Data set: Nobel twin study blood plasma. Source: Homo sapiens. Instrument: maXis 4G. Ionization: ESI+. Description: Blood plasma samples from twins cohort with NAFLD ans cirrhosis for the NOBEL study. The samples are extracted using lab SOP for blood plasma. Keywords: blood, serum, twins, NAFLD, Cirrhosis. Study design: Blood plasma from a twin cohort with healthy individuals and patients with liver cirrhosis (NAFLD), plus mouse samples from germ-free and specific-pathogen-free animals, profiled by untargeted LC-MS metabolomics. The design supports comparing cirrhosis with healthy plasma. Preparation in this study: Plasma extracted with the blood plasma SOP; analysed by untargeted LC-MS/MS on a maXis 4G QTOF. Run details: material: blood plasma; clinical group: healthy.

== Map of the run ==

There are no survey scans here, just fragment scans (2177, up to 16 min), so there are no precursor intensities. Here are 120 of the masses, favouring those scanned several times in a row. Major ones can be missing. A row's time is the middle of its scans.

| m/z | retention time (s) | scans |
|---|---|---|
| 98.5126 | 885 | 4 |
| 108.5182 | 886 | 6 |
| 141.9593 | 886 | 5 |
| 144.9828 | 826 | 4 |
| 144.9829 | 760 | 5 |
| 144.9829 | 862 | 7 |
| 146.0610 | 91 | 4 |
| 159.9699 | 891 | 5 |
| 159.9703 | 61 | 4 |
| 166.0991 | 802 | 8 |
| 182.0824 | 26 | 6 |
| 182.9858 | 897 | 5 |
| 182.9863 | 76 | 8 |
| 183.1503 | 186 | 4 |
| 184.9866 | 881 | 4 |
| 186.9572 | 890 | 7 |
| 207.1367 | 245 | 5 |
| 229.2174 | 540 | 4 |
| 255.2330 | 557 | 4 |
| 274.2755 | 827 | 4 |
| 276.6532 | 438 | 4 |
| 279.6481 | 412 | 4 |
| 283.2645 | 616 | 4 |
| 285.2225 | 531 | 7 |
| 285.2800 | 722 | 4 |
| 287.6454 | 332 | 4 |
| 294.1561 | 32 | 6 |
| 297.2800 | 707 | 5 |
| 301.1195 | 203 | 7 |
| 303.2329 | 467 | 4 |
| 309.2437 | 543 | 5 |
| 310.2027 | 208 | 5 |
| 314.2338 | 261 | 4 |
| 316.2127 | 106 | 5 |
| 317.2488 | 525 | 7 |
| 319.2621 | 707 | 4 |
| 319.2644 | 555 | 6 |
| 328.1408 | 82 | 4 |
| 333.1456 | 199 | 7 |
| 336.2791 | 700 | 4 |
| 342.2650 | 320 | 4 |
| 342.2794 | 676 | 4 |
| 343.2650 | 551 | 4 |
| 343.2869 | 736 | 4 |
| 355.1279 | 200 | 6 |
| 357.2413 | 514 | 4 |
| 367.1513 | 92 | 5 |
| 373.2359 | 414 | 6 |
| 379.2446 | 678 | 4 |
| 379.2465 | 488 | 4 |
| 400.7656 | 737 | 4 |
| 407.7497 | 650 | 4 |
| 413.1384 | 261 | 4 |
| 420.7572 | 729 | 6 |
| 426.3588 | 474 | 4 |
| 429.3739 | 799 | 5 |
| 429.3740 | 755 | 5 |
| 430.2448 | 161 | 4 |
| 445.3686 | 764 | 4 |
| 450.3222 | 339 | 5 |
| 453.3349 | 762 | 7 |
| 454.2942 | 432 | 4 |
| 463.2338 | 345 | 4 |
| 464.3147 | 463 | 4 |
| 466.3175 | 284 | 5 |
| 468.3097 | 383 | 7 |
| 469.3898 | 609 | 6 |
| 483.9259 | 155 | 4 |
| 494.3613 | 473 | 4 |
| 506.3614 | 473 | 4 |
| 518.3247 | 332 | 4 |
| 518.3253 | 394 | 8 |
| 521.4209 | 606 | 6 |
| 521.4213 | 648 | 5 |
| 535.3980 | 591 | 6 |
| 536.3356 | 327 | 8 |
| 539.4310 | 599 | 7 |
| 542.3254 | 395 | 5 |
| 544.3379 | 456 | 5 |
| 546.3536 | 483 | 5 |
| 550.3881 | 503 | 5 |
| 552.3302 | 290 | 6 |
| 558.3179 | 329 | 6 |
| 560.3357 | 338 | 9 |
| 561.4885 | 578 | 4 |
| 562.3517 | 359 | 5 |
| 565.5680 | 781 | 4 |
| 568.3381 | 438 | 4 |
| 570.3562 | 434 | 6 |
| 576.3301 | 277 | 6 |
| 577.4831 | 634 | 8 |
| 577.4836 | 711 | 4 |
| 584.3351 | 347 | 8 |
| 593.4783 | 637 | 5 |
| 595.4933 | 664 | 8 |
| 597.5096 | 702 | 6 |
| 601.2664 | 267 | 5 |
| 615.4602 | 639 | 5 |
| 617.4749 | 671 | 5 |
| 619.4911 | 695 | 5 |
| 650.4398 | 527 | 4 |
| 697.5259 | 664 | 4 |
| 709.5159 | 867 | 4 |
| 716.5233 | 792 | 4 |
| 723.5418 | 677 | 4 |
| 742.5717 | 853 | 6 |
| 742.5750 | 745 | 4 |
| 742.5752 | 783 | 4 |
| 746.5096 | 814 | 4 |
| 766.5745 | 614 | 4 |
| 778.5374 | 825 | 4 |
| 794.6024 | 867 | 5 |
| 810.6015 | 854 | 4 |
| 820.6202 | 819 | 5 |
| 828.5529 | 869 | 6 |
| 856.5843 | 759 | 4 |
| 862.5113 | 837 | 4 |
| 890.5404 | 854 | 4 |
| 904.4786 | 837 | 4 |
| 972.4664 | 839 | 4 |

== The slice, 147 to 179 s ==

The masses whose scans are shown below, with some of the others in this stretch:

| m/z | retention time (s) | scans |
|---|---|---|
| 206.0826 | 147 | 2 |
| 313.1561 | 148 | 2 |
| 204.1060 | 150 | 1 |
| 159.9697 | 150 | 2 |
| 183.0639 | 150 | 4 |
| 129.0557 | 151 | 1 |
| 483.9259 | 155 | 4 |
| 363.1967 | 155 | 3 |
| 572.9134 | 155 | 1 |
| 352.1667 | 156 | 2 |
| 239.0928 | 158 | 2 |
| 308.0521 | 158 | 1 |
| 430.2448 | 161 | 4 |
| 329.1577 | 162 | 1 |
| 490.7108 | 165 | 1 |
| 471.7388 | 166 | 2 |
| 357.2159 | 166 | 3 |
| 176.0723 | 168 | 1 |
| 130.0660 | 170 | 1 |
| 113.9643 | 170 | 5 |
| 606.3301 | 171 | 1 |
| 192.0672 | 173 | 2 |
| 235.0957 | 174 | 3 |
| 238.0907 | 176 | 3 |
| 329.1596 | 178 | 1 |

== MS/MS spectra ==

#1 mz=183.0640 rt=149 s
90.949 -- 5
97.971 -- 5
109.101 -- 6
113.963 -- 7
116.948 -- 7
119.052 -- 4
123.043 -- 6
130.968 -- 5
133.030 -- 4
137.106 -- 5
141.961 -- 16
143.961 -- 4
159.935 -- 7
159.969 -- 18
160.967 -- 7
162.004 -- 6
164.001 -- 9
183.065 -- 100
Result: Reads as inorganic or metal-containing ion. A better scan would help confirm this. Confidence 0.75.

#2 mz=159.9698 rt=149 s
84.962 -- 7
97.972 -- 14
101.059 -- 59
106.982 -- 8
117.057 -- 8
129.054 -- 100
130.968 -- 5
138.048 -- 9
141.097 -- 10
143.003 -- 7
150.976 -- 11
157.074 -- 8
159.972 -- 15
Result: Best ion formula, uncertain: C4H2NO4S+. A better scan would help confirm this. Some main peaks are unassigned, so the spectrum may be mixed.

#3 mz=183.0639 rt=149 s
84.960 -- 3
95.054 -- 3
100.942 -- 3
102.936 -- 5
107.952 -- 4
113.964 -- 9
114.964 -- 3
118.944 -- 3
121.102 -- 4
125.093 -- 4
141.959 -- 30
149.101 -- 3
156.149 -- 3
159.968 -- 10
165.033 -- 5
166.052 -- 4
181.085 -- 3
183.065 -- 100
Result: Reads as inorganic or metal-containing ion. A better scan would help confirm this. Confidence 0.74.

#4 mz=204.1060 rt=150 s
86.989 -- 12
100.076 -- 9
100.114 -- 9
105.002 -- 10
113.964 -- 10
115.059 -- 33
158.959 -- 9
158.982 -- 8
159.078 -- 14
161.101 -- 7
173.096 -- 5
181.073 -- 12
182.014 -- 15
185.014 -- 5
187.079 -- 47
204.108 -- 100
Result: Neutral losses: NH3 to 187.079, HNCO to 161.101.

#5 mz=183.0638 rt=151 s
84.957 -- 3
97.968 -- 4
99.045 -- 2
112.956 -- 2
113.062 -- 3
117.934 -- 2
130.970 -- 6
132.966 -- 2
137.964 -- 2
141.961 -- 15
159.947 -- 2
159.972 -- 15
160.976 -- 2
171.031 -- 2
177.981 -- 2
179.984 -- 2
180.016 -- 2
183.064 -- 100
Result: Reads as inorganic or metal-containing ion. A better scan would help confirm this. Confidence 0.73.

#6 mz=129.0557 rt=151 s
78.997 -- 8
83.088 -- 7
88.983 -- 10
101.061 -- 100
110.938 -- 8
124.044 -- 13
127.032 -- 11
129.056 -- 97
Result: Best ion formula, uncertain: C6H9O3+. A better scan would help confirm this. Confidence 0.82.
Annotated peaks: 101.061 = C5H9O2+ | 129.056 = C6H9O3+ precursor

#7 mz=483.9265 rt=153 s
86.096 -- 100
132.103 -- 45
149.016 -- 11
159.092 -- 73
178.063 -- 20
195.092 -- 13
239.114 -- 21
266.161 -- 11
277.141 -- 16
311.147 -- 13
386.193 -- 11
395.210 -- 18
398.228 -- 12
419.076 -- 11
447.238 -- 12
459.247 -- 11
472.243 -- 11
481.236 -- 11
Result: Low-mass fragments fit 159.092 C10H11N2+, 86.096 C5H12N+.

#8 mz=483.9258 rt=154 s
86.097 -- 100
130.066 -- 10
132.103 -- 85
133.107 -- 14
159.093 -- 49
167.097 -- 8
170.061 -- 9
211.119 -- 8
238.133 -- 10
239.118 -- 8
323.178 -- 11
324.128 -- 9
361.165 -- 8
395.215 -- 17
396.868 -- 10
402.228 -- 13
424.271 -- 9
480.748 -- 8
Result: Low-mass fragments fit 159.093 C10H11N2+, 132.103 C6H14NO2+, 130.066 C9H8N+, 86.097 C5H12N+.

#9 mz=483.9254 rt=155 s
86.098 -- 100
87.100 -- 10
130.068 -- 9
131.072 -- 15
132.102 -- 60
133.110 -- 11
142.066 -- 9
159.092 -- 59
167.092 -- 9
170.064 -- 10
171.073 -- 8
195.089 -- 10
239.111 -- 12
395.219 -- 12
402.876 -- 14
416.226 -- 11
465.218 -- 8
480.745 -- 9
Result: Low-mass fragments fit 159.092 C10H11N2+, 142.066 C10H8N+, 86.098 C5H12N+.

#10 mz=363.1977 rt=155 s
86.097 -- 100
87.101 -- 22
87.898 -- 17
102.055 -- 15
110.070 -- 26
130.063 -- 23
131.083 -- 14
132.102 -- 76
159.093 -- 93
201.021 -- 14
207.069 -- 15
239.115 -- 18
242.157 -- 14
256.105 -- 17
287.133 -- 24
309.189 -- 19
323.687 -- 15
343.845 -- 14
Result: Low-mass fragments fit 102.055 C4H8NO2+, 86.097 C5H12N+.

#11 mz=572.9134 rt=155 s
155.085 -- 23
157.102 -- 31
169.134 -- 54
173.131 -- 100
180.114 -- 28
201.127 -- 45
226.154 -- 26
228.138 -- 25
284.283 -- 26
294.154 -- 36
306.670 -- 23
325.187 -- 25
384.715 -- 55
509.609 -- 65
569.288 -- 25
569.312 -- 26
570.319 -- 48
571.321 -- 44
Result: Low-mass fragments fit 157.102 C12H13+.

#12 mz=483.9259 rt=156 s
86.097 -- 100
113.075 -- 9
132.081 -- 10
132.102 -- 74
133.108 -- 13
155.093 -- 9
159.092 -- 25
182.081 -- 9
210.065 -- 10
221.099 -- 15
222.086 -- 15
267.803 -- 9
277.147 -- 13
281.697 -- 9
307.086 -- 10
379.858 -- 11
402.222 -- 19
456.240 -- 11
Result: Low-mass fragments fit 159.092 C10H11N2+, 155.093 C6H11N4O+, 132.081 C9H10N+, 86.097 C5H12N+.

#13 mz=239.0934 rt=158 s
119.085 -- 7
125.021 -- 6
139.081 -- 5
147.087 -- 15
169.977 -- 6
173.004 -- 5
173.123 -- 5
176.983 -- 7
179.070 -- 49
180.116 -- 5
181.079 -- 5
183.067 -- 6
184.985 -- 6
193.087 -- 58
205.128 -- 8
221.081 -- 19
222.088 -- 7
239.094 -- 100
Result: The ion is C12H15O5+. A better scan would help confirm this.

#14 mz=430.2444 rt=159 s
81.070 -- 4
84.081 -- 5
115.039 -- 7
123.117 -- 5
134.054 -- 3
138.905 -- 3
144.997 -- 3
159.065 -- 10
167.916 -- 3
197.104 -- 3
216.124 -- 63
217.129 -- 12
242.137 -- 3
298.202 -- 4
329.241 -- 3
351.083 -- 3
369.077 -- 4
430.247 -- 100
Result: Tentatively COC(=O)CCC(=O)OCCN1C(C)(C)CC(OC(=O)CCC(=O)OC)CC1(C)C (C21H35NO8, [M+H]+). A better scan would help confirm this. Confidence 0.63.
Annotated peaks: 81.070 = C6H9+ | 84.081 = C5H10N+ | 115.039 = C5H7O3+ | 123.117 = C9H15+ | 197.104 = C7H17O6+ | 216.124 = C10H18NO4+ | 298.202 = C16H28NO4+ | 430.247 = C21H36NO8+ precursor
Ranked candidates for C21H35NO8 [M+H]+: COC(=O)CCC(=O)OCCN1C(C)(C)CC(OC(=O)CCC(=O)OC)CC1(C)C, p=63% | none of these, p=37%

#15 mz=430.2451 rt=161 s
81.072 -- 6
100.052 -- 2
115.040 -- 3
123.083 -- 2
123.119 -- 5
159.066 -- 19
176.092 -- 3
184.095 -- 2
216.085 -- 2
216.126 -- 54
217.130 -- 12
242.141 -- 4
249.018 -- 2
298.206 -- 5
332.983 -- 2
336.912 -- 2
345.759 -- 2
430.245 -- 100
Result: The ion is C21H36NO8+. A better scan would help confirm this.

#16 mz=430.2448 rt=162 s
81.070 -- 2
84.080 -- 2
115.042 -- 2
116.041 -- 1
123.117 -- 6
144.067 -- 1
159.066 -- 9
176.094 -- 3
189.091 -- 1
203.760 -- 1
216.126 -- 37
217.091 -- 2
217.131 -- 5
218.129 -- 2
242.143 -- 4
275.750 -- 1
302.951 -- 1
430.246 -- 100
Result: Best ion formula, uncertain: C21H36NO8+. A better scan would help confirm this.

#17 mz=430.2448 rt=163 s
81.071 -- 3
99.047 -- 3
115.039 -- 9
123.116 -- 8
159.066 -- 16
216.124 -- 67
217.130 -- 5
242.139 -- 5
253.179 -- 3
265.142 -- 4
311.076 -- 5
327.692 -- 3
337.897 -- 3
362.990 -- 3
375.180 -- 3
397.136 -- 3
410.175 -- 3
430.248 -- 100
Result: Likely COC(=O)CCC(=O)OCCN1C(C)(C)CC(OC(=O)CCC(=O)OC)CC1(C)C (C21H35NO8, [M+H]+). A better scan would help confirm this. Confidence 0.73.
Annotated peaks: 81.071 = C6H9+ | 115.039 = C5H7O3+ | 159.066 = C7H11O4+ | 216.124 = C10H18NO4+ | 242.139 = C12H20NO4+ | 253.179 = C15H25O3+ | 430.248 = C21H36NO8+ precursor
Ranked candidates for C21H35NO8 [M+H]+: COC(=O)CCC(=O)OCCN1C(C)(C)CC(OC(=O)CCC(=O)OC)CC1(C)C, p=73% | none of these, p=27%

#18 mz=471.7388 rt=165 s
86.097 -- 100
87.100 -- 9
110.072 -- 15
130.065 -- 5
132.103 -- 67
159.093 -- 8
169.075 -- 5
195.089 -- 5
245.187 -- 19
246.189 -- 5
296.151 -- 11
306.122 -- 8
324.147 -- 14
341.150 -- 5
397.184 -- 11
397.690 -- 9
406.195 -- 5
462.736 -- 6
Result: Low-mass fragments fit 132.103 C6H14NO2+, 130.065 C9H8N+, 86.097 C5H12N+.

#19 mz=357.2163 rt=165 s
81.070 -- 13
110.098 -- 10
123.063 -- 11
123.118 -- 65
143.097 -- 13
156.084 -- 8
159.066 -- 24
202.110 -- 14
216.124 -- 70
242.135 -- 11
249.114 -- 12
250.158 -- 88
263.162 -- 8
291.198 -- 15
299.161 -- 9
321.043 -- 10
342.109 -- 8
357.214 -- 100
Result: Low-mass fragments fit 123.118 C9H15+, 81.070 C6H9+.

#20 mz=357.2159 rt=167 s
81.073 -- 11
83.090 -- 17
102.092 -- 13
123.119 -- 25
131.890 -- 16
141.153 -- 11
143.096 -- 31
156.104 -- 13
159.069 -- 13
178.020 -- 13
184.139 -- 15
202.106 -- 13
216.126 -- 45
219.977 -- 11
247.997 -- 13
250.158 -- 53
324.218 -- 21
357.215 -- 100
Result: Low-mass fragments fit 156.104 C8H14NO2+, 102.092 C5H12NO+.

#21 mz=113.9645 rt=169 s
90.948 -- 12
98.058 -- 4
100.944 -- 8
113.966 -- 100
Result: Probably not a sample metabolite as such: iron adduct ion, FeC2H4NO+. A better scan would help confirm this. Confidence 0.94.

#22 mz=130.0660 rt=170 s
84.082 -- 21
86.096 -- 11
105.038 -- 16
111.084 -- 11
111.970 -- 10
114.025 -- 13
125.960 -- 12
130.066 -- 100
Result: Best ion formula, uncertain: C9H8N+. Possibly formed in the source.

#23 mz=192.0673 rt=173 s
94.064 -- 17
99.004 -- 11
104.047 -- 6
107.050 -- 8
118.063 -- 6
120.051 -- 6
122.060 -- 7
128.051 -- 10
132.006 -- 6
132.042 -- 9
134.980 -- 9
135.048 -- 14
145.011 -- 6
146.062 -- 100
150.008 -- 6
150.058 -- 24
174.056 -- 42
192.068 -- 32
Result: The ion is C10H10NO3+. A better scan would help confirm this.

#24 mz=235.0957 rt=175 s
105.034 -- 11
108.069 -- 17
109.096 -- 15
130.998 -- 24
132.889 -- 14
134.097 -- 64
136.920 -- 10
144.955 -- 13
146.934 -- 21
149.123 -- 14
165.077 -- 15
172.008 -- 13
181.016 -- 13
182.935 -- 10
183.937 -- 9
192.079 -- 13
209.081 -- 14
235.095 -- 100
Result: Unknown.

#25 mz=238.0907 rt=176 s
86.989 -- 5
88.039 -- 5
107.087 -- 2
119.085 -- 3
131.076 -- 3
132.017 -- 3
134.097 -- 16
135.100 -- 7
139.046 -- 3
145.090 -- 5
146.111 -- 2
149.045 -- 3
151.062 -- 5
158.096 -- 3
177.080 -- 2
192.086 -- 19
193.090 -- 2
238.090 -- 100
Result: Best ion formula, uncertain: C12H16NO2S+.

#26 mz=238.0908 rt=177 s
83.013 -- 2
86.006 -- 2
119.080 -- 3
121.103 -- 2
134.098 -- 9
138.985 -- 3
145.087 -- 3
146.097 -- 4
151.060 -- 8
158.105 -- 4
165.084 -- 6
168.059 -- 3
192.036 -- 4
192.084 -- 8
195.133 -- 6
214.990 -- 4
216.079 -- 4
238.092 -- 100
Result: The ion is C12H16NO2S+. A better scan would help confirm this.

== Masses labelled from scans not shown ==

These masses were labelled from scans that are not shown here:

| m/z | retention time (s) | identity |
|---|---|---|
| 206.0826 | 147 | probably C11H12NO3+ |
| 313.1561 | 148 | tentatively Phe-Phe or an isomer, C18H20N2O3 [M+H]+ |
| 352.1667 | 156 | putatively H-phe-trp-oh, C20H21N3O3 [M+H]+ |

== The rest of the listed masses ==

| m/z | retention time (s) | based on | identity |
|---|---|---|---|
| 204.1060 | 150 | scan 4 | not assigned |
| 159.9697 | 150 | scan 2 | tentatively C4H2NO4S+ (the spectrum may be mixed) |
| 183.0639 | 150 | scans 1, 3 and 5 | probably an inorganic or metal-containing ion |
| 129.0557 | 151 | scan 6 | tentatively C6H9O3+ |
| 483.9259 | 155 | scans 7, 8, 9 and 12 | not assigned |
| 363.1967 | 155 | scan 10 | not assigned |
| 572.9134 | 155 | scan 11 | not assigned |
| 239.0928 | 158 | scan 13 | probably C12H15O5+ |
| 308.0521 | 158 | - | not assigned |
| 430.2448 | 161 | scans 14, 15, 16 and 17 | likely COC(=O)CCC(=O)OCCN1C(C)(C)CC(OC(=O)CCC(=O)OC)CC1(C)C, C21H35NO8 [M+H]+, usually a lab contaminant |
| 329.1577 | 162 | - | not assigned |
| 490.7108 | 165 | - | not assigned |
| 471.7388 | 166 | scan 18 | not assigned |
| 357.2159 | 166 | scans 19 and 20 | not assigned |
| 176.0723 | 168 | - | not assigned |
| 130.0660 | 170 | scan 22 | tentatively C9H8N+ |
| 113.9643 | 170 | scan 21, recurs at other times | probably an iron adduct ion (perhaps background, or a peak's tail) |
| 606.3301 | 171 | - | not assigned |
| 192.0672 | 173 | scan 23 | probably C10H10NO3+ |
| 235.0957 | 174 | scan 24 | not assigned |
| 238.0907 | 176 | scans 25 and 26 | tentatively C12H16NO2S+ |
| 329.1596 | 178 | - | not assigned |